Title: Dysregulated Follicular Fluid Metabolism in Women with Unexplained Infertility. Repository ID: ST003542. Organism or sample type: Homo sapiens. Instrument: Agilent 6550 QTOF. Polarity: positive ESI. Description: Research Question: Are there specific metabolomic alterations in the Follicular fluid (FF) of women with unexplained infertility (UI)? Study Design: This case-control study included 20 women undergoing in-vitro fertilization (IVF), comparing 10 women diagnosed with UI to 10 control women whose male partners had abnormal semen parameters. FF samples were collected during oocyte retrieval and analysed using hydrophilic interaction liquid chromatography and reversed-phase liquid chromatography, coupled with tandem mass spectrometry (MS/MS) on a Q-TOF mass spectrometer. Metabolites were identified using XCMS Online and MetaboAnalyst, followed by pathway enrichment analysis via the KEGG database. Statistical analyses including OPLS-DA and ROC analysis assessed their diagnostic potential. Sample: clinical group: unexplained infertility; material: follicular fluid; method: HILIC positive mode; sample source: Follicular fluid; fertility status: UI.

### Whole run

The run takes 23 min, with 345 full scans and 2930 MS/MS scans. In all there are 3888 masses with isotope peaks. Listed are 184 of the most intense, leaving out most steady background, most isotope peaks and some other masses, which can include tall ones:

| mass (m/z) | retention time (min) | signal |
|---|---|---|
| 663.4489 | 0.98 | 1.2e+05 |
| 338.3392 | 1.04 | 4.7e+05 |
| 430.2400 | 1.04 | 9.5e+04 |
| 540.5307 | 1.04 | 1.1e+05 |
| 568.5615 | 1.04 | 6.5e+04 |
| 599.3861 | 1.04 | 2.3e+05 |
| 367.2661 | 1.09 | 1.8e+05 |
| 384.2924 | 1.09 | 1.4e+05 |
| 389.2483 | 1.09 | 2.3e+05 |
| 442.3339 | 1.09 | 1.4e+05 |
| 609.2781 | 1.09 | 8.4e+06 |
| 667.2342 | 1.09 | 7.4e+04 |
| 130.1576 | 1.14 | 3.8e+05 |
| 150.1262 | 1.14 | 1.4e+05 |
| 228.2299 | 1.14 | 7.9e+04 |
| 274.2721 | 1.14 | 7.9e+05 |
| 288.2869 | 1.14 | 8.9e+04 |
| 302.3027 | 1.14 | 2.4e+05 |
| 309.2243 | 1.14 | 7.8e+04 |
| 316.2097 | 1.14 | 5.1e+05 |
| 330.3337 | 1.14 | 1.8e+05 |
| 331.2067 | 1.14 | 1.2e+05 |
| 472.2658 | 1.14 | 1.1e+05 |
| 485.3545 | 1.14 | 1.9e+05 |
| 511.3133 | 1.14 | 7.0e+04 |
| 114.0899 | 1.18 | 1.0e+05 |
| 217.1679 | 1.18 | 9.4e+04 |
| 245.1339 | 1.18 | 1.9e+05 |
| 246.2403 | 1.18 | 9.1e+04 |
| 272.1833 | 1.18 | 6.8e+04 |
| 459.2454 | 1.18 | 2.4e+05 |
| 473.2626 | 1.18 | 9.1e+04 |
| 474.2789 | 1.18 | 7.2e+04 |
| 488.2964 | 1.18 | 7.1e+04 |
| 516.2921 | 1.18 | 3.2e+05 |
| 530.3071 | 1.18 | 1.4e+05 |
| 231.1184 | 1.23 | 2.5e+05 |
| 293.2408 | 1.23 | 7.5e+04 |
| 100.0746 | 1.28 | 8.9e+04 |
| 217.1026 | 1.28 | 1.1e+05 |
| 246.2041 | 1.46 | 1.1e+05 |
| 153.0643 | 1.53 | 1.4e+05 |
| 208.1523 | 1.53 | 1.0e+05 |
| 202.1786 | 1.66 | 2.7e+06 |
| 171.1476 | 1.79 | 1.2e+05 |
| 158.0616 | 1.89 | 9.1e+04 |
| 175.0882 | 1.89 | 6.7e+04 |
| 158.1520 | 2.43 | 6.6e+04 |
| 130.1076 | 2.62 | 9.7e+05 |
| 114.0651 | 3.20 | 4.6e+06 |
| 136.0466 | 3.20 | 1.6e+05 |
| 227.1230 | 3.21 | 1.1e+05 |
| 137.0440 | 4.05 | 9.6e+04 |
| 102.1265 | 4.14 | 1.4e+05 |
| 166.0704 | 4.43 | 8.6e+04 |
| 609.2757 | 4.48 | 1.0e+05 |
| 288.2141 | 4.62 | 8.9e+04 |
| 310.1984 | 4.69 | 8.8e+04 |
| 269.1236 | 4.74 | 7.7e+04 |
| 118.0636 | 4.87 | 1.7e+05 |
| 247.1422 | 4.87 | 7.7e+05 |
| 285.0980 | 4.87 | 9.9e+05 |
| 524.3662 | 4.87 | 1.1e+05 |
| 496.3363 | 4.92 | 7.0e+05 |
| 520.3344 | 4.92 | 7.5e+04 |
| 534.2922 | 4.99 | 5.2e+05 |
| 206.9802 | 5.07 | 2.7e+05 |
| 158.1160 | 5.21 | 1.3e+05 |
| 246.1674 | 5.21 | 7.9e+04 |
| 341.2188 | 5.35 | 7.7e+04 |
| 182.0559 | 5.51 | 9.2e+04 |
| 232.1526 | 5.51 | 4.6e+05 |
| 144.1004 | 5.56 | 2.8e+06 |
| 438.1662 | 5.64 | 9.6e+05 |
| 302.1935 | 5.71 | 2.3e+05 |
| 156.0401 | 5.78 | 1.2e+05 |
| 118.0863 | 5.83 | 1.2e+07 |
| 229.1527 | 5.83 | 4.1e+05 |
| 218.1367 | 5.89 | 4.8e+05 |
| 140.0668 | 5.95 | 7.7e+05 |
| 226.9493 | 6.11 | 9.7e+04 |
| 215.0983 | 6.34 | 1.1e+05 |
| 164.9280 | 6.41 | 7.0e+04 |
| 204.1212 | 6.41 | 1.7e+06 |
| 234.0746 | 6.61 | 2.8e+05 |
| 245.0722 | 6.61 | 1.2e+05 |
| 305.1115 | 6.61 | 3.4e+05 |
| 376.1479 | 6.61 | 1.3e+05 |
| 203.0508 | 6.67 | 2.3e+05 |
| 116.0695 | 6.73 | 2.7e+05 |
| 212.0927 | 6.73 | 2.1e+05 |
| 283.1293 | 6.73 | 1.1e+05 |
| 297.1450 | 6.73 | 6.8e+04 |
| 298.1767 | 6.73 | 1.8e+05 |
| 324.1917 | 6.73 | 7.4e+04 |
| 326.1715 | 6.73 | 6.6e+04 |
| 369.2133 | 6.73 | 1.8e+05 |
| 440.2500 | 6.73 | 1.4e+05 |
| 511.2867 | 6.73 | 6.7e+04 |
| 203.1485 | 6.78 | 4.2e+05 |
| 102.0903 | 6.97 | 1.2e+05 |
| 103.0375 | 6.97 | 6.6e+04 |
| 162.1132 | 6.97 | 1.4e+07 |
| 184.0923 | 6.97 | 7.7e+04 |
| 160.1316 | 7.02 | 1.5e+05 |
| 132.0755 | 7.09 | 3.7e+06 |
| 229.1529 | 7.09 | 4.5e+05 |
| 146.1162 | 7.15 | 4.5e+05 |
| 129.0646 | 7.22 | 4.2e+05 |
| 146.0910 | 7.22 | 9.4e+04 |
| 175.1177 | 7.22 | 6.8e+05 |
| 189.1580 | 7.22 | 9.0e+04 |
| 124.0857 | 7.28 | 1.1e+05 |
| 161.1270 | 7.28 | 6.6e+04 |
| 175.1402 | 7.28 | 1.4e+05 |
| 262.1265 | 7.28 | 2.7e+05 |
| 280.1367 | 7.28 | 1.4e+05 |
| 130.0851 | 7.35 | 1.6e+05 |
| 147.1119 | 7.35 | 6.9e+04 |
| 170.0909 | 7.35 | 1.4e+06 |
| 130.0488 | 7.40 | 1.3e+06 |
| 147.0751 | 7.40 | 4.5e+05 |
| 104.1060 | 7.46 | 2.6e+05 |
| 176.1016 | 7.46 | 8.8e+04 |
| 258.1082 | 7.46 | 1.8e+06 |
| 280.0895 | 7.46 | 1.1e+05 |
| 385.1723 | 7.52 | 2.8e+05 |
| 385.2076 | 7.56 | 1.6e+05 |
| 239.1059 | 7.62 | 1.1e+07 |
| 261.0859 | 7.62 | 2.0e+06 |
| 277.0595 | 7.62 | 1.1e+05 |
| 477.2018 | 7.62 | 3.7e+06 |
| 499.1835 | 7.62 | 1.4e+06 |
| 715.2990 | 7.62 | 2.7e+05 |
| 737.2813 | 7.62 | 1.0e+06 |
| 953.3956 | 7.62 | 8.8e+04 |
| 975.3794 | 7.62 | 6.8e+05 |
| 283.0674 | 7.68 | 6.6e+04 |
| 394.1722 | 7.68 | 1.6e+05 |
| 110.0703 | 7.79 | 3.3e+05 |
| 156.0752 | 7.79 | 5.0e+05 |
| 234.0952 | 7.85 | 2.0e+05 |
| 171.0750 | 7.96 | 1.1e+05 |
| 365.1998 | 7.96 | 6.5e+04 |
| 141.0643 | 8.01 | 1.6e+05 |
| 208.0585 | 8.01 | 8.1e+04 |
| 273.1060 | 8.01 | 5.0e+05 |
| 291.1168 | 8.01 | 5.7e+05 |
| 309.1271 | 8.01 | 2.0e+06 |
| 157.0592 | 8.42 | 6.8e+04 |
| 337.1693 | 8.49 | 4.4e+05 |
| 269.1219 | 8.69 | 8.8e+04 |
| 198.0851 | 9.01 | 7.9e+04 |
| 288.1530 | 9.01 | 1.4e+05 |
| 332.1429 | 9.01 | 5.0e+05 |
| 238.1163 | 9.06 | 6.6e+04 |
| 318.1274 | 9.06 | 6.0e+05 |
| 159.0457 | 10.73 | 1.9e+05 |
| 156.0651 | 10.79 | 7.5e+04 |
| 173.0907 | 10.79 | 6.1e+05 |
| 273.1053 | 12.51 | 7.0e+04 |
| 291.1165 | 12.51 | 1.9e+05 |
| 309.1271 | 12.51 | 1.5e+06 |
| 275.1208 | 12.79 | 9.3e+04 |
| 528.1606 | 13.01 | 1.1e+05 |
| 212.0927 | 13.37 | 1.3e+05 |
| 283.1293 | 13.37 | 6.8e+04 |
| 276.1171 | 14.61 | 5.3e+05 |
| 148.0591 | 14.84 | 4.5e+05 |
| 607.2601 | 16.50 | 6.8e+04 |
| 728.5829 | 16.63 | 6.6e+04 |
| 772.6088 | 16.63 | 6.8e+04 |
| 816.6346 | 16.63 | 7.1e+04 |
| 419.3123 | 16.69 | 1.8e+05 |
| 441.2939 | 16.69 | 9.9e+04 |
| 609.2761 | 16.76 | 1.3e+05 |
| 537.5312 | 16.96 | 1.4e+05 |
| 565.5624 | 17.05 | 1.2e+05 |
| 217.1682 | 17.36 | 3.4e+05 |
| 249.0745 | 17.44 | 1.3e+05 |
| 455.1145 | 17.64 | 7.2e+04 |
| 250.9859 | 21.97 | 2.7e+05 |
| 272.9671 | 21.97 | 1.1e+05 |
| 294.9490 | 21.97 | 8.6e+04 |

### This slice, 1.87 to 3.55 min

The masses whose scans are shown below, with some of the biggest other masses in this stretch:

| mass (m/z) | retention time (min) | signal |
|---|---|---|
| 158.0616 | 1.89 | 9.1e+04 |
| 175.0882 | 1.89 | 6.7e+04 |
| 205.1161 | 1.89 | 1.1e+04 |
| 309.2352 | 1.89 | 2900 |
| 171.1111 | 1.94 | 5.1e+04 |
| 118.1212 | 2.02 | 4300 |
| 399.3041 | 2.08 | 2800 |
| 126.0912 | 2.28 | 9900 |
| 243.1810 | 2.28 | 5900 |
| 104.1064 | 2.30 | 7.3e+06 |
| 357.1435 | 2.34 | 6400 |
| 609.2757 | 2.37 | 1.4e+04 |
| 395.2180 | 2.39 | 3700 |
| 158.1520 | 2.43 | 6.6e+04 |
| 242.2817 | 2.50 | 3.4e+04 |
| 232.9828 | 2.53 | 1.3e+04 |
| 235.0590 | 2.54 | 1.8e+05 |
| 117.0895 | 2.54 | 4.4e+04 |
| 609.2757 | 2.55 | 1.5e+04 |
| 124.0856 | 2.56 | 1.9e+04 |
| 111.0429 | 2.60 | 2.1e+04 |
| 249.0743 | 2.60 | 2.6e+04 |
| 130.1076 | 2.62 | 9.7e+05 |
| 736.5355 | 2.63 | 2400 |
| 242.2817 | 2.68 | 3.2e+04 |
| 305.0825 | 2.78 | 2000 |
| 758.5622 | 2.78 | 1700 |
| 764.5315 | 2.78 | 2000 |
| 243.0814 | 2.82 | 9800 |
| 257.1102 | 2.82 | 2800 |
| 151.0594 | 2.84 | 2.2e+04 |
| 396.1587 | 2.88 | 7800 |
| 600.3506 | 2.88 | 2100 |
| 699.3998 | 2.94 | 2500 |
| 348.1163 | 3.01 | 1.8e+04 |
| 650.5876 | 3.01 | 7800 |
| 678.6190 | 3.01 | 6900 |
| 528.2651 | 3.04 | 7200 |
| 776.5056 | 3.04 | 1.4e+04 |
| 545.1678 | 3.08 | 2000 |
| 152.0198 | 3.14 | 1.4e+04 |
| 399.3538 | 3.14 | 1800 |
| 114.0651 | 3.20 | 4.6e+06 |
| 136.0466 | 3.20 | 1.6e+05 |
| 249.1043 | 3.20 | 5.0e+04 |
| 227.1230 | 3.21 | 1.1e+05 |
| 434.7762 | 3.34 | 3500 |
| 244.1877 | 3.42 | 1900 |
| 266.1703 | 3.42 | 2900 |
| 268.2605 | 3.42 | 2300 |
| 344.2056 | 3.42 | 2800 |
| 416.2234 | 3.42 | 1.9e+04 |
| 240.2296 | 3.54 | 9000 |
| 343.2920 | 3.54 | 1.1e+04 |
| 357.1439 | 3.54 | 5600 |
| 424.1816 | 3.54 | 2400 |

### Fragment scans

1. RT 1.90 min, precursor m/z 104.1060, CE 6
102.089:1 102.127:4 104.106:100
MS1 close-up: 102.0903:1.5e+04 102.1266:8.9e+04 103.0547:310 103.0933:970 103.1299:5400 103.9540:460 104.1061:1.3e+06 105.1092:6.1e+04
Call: Ion formula probably C5H14NO+. Possibly formed in the source.

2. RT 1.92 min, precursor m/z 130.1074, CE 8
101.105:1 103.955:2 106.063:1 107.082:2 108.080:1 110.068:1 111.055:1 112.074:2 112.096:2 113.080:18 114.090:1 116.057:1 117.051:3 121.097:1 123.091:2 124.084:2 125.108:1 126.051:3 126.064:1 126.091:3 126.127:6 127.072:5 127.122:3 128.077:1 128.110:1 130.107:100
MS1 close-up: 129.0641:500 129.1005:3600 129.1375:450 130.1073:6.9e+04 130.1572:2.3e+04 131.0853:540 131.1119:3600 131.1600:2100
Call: Neutral losses: NH3 to 113.080. Ion formula probably C4H12N5+.

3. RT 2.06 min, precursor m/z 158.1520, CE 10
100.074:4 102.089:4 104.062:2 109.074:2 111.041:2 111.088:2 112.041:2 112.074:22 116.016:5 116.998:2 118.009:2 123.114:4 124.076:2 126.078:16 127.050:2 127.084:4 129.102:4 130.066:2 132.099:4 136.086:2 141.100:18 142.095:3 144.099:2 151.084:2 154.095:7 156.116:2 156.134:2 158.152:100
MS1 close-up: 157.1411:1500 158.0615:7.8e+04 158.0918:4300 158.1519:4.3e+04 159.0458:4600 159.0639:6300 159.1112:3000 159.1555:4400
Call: Ion formula probably C9H20NO+. This scan alone may not settle the call. The spectrum may be mixed.

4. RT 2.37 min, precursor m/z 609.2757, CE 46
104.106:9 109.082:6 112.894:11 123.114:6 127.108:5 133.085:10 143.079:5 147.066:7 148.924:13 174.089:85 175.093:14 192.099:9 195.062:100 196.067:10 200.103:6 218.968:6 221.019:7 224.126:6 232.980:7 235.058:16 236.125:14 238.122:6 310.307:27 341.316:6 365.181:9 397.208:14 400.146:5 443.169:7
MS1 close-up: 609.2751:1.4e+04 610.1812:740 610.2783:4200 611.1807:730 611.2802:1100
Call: [M+H]+ of C33H40N2O9. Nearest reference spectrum Reserpine, COC(=O)C1C2CC3c4[nH]c5cc(OC)ccc5c4CCN3CC2CC(OC(=O)c2cc(OC)c(OC)c(OC)c2)C1OC; the fit is partial, so an isomer is as likely.

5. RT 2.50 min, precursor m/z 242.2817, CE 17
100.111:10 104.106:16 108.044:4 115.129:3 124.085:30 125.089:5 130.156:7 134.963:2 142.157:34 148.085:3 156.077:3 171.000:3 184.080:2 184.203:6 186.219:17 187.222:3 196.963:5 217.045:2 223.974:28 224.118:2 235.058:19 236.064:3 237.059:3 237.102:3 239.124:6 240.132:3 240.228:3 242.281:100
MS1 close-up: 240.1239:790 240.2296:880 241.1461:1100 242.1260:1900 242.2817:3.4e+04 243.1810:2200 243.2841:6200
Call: Neutral losses: C4H8 to 186.219. [M]+ of C16H36N; a weak lead is Tetrabutylammonium, CCCC[N+](CCCC)(CCCC)CCCC or something close to it.

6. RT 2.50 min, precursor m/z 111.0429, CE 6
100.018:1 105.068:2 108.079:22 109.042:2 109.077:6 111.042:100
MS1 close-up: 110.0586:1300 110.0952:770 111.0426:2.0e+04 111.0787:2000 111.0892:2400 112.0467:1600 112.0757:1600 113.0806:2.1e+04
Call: Ion formula probably C6H7O2+.

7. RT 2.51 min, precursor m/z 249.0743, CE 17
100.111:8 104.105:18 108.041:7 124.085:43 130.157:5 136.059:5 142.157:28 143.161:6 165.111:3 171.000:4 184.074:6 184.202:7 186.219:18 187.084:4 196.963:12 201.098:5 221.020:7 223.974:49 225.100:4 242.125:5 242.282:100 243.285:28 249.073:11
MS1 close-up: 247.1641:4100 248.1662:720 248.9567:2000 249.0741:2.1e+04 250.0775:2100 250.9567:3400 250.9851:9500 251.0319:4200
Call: Low-mass fragments fit 124.085 C6H10N3+, 104.105 C5H14NO+, 100.111 C6H14N+. Commonly read as 104.105 (choline), though other structures fit. Formula: undetermined. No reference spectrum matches.

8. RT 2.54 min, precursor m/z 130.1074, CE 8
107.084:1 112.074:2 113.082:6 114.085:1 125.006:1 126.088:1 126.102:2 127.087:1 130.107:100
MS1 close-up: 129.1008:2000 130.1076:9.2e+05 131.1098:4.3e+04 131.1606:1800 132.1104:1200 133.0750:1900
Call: Ion formula C4H12N5+; adduct and structure open. This scan alone may not settle the call.

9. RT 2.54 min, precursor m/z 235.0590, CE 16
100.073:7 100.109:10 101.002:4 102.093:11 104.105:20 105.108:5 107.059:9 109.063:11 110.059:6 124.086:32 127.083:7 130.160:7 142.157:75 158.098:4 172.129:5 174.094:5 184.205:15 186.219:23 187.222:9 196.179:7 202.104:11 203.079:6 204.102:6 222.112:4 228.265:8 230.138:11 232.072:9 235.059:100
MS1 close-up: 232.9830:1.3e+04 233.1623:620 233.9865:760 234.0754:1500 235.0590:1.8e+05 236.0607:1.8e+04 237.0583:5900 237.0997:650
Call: Low-mass fragments fit 124.086 C6H10N3+. Formula: undetermined. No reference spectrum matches.

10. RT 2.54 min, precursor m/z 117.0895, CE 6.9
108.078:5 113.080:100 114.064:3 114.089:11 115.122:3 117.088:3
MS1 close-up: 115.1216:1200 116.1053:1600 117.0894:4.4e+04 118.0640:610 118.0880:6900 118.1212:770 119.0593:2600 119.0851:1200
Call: Ion formula probably C6H13O2+. Possibly formed in the source. Much of the strong signal is not assigned to this ion.

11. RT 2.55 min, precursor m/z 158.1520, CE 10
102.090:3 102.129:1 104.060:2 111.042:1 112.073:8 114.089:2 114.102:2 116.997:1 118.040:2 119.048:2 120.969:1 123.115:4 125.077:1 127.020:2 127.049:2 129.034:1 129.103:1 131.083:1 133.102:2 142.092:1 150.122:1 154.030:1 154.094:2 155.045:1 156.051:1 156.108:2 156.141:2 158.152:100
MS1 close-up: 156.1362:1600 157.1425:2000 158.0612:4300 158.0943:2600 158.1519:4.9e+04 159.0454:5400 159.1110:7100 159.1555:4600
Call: Neutral losses: H2O + NH3 to 123.115, C4H8 to 102.090. Formula: undetermined. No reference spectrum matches.

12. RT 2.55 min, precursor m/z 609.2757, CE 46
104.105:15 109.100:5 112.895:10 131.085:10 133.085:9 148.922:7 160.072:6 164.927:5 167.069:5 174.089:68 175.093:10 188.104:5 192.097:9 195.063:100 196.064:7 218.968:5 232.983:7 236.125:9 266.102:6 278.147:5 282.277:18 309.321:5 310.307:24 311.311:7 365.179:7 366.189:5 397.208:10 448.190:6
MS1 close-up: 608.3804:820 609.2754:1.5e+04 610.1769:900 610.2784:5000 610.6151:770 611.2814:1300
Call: Formula C33H40N2O9, ion [M+H]+. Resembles Reserpine (COC(=O)C1C2CC3c4[nH]c5cc(OC)ccc5c4CCN3CC2CC(OC(=O)c2cc(OC)c(OC)c(OC)c2)C1OC) but not peak for peak; possibly an isomer.

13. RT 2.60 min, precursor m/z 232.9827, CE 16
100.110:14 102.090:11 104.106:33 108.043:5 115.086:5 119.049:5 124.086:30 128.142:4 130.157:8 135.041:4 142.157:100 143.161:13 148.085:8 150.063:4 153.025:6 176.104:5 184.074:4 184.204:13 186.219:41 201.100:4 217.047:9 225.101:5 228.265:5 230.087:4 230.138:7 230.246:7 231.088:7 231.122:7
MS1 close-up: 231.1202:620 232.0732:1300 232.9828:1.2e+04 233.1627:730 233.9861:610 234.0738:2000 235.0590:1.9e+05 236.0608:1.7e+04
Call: Formula: undetermined. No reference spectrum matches.

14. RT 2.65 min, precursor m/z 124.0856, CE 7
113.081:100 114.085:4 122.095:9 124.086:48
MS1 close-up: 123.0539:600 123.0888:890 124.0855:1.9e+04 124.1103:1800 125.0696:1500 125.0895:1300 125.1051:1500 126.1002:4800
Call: Formula: undetermined. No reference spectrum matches.

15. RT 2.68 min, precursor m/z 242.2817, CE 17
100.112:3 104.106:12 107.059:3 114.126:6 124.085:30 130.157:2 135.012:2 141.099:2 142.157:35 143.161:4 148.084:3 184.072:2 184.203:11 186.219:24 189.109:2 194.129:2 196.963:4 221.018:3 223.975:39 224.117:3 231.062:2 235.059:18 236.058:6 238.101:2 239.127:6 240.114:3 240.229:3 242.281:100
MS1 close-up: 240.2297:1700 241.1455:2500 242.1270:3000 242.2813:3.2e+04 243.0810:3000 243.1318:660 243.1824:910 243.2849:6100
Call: Neutral losses: C4H8 to 186.219. Ion formula probably C16H36N+.

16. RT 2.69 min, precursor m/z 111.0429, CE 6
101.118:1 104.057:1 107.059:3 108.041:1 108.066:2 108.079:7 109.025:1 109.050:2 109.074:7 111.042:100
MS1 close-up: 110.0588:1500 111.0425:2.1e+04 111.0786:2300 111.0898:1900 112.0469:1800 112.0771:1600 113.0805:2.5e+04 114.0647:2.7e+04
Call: Formula: undetermined. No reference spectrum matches.

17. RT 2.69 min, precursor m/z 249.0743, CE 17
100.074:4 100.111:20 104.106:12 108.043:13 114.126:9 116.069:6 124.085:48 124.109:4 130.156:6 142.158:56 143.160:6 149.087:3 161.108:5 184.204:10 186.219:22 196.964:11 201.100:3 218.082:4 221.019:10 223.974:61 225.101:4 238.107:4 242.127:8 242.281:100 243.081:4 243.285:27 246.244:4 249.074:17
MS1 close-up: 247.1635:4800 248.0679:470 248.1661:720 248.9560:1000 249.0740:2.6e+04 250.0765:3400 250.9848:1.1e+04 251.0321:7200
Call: Low-mass fragments fit 124.085 C6H10N3+, 116.069 C5H10NO2+, 104.106 C5H14NO+, 100.111 C6H14N+. Formula: undetermined. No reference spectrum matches.

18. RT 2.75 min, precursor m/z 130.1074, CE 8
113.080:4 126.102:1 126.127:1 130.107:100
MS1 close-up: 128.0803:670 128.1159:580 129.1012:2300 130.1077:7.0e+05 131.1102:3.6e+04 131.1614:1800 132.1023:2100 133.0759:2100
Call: Neutral losses: NH3 to 113.080. Ion formula C4H12N5+; adduct and structure open. This scan alone may not settle the call.

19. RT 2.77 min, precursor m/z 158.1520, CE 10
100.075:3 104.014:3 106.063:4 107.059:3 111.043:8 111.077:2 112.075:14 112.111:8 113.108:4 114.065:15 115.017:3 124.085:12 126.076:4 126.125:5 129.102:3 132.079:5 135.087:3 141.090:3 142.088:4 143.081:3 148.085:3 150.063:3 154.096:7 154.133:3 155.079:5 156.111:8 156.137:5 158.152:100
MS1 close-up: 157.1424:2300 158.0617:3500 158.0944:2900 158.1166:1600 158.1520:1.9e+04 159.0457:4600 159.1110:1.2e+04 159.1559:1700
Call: Neutral losses: CH4O to 126.125, C2H6O to 112.111. Low-mass fragments fit 112.111 C7H14N+, 100.075 C5H10NO+. Formula: undetermined. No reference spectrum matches.

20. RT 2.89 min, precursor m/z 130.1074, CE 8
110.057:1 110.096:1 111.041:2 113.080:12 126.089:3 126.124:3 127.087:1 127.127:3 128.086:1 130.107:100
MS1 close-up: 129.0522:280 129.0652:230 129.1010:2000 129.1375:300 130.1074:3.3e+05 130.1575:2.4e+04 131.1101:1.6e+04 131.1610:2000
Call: Neutral losses: NH3 to 113.080. Formula: undetermined. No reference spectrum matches.

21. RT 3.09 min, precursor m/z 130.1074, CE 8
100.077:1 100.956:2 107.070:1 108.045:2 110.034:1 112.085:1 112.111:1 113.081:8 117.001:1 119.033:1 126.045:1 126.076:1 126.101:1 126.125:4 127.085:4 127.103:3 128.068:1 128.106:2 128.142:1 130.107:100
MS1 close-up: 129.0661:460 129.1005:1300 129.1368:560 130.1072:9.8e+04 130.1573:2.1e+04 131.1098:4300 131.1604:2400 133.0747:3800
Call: Neutral losses: NH3 to 113.081. Low-mass fragments fit 113.081 C4H9N4+. Formula: undetermined. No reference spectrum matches.

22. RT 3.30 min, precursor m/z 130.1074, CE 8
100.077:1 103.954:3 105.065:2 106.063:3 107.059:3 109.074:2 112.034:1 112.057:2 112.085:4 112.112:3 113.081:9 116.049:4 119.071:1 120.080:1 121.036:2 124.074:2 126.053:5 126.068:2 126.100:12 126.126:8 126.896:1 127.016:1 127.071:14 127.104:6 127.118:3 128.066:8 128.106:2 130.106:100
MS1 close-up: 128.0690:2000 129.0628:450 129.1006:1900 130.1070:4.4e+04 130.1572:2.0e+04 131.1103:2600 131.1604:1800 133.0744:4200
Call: Neutral losses: NH3 to 113.081. Low-mass fragments fit 113.081 C4H9N4+. Formula: undetermined. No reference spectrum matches.

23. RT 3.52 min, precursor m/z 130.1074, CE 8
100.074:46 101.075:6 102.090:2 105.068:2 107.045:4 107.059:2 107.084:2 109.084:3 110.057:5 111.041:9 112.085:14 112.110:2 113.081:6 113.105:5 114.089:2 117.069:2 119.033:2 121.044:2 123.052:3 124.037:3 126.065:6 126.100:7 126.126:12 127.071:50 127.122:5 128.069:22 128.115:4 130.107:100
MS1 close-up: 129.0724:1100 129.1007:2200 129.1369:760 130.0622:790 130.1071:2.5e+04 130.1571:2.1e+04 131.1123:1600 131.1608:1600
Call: Neutral losses: NH3 to 113.081. Low-mass fragments fit 113.081 C4H9N4+. Formula: undetermined. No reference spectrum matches.

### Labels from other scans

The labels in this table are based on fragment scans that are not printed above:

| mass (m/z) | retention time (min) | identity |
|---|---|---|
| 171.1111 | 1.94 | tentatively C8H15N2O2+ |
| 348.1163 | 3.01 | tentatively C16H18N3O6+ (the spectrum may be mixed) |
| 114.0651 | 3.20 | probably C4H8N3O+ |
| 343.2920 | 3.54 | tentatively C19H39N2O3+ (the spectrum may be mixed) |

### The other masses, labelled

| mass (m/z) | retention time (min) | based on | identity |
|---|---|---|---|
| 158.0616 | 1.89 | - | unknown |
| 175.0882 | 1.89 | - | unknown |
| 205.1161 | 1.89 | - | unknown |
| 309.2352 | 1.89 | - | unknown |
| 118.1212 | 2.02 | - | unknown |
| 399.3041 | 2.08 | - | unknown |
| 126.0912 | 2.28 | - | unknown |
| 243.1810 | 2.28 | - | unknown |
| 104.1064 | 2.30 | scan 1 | tentatively C5H14NO+ |
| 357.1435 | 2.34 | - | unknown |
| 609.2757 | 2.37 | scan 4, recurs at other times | tentatively Reserpine or an isomer, C33H40N2O9 [M+H]+, often an added standard (perhaps background, or a peak's tail) |
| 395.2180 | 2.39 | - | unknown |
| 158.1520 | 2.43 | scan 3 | tentatively C9H20NO+ (the spectrum may be mixed) |
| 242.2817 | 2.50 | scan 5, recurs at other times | tentatively Tetrabutylammonium or an isomer, C16H36N [M]+, usually a lab contaminant (perhaps background, or a peak's tail) |
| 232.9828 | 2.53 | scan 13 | unknown |
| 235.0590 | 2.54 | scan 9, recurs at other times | unknown (perhaps background, or a peak's tail) |
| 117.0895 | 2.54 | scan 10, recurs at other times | tentatively C6H13O2+ (the spectrum may be mixed) (perhaps background, or a peak's tail) |
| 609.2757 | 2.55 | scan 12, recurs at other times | tentatively Reserpine or an isomer, C33H40N2O9 [M+H]+, often an added standard (perhaps background, or a peak's tail) |
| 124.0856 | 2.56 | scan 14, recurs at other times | unknown (perhaps background, or a peak's tail) |
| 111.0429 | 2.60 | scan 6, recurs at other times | tentatively C6H7O2+ (perhaps background, or a peak's tail) |
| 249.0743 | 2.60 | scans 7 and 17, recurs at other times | unknown (perhaps background, or a peak's tail) |
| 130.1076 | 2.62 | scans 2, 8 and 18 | tentatively C4H12N5+ |
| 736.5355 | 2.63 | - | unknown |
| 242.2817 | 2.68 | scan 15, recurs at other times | tentatively C16H36N+ (perhaps background, or a peak's tail) |
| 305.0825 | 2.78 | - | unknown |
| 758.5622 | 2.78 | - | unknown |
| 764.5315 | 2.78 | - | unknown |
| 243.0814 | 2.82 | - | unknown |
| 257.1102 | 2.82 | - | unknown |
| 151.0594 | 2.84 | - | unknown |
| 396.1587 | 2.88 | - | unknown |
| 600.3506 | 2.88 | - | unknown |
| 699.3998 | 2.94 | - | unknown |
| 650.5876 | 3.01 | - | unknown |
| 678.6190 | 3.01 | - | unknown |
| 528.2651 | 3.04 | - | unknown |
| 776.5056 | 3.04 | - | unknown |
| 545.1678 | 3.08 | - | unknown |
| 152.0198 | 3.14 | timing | probably [M+K]+ of the molecule that gives 114.0651 (C4H7N3O) |
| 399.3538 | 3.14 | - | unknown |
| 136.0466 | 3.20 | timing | probably [M+Na]+ of the molecule that gives 114.0651 (C4H7N3O) |
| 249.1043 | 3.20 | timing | probably [2M+Na]+ of the molecule that gives 114.0651 (C4H7N3O) |
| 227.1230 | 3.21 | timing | probably [2M+H]+ of the molecule that gives 114.0651 (C4H7N3O) |
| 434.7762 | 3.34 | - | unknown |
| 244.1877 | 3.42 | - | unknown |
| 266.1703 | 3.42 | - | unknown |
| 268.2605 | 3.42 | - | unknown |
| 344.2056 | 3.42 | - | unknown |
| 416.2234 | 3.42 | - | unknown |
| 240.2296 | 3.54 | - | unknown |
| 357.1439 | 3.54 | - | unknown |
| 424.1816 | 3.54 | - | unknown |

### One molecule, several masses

- At 3.20 min, 5 masses probably come from one molecule, C4H7N3O: 114.0651 [M+H]+, 136.0466 [M+Na]+, 152.0198 [M+K]+, 227.1230 [2M+H]+ and 249.1043 [2M+Na]+.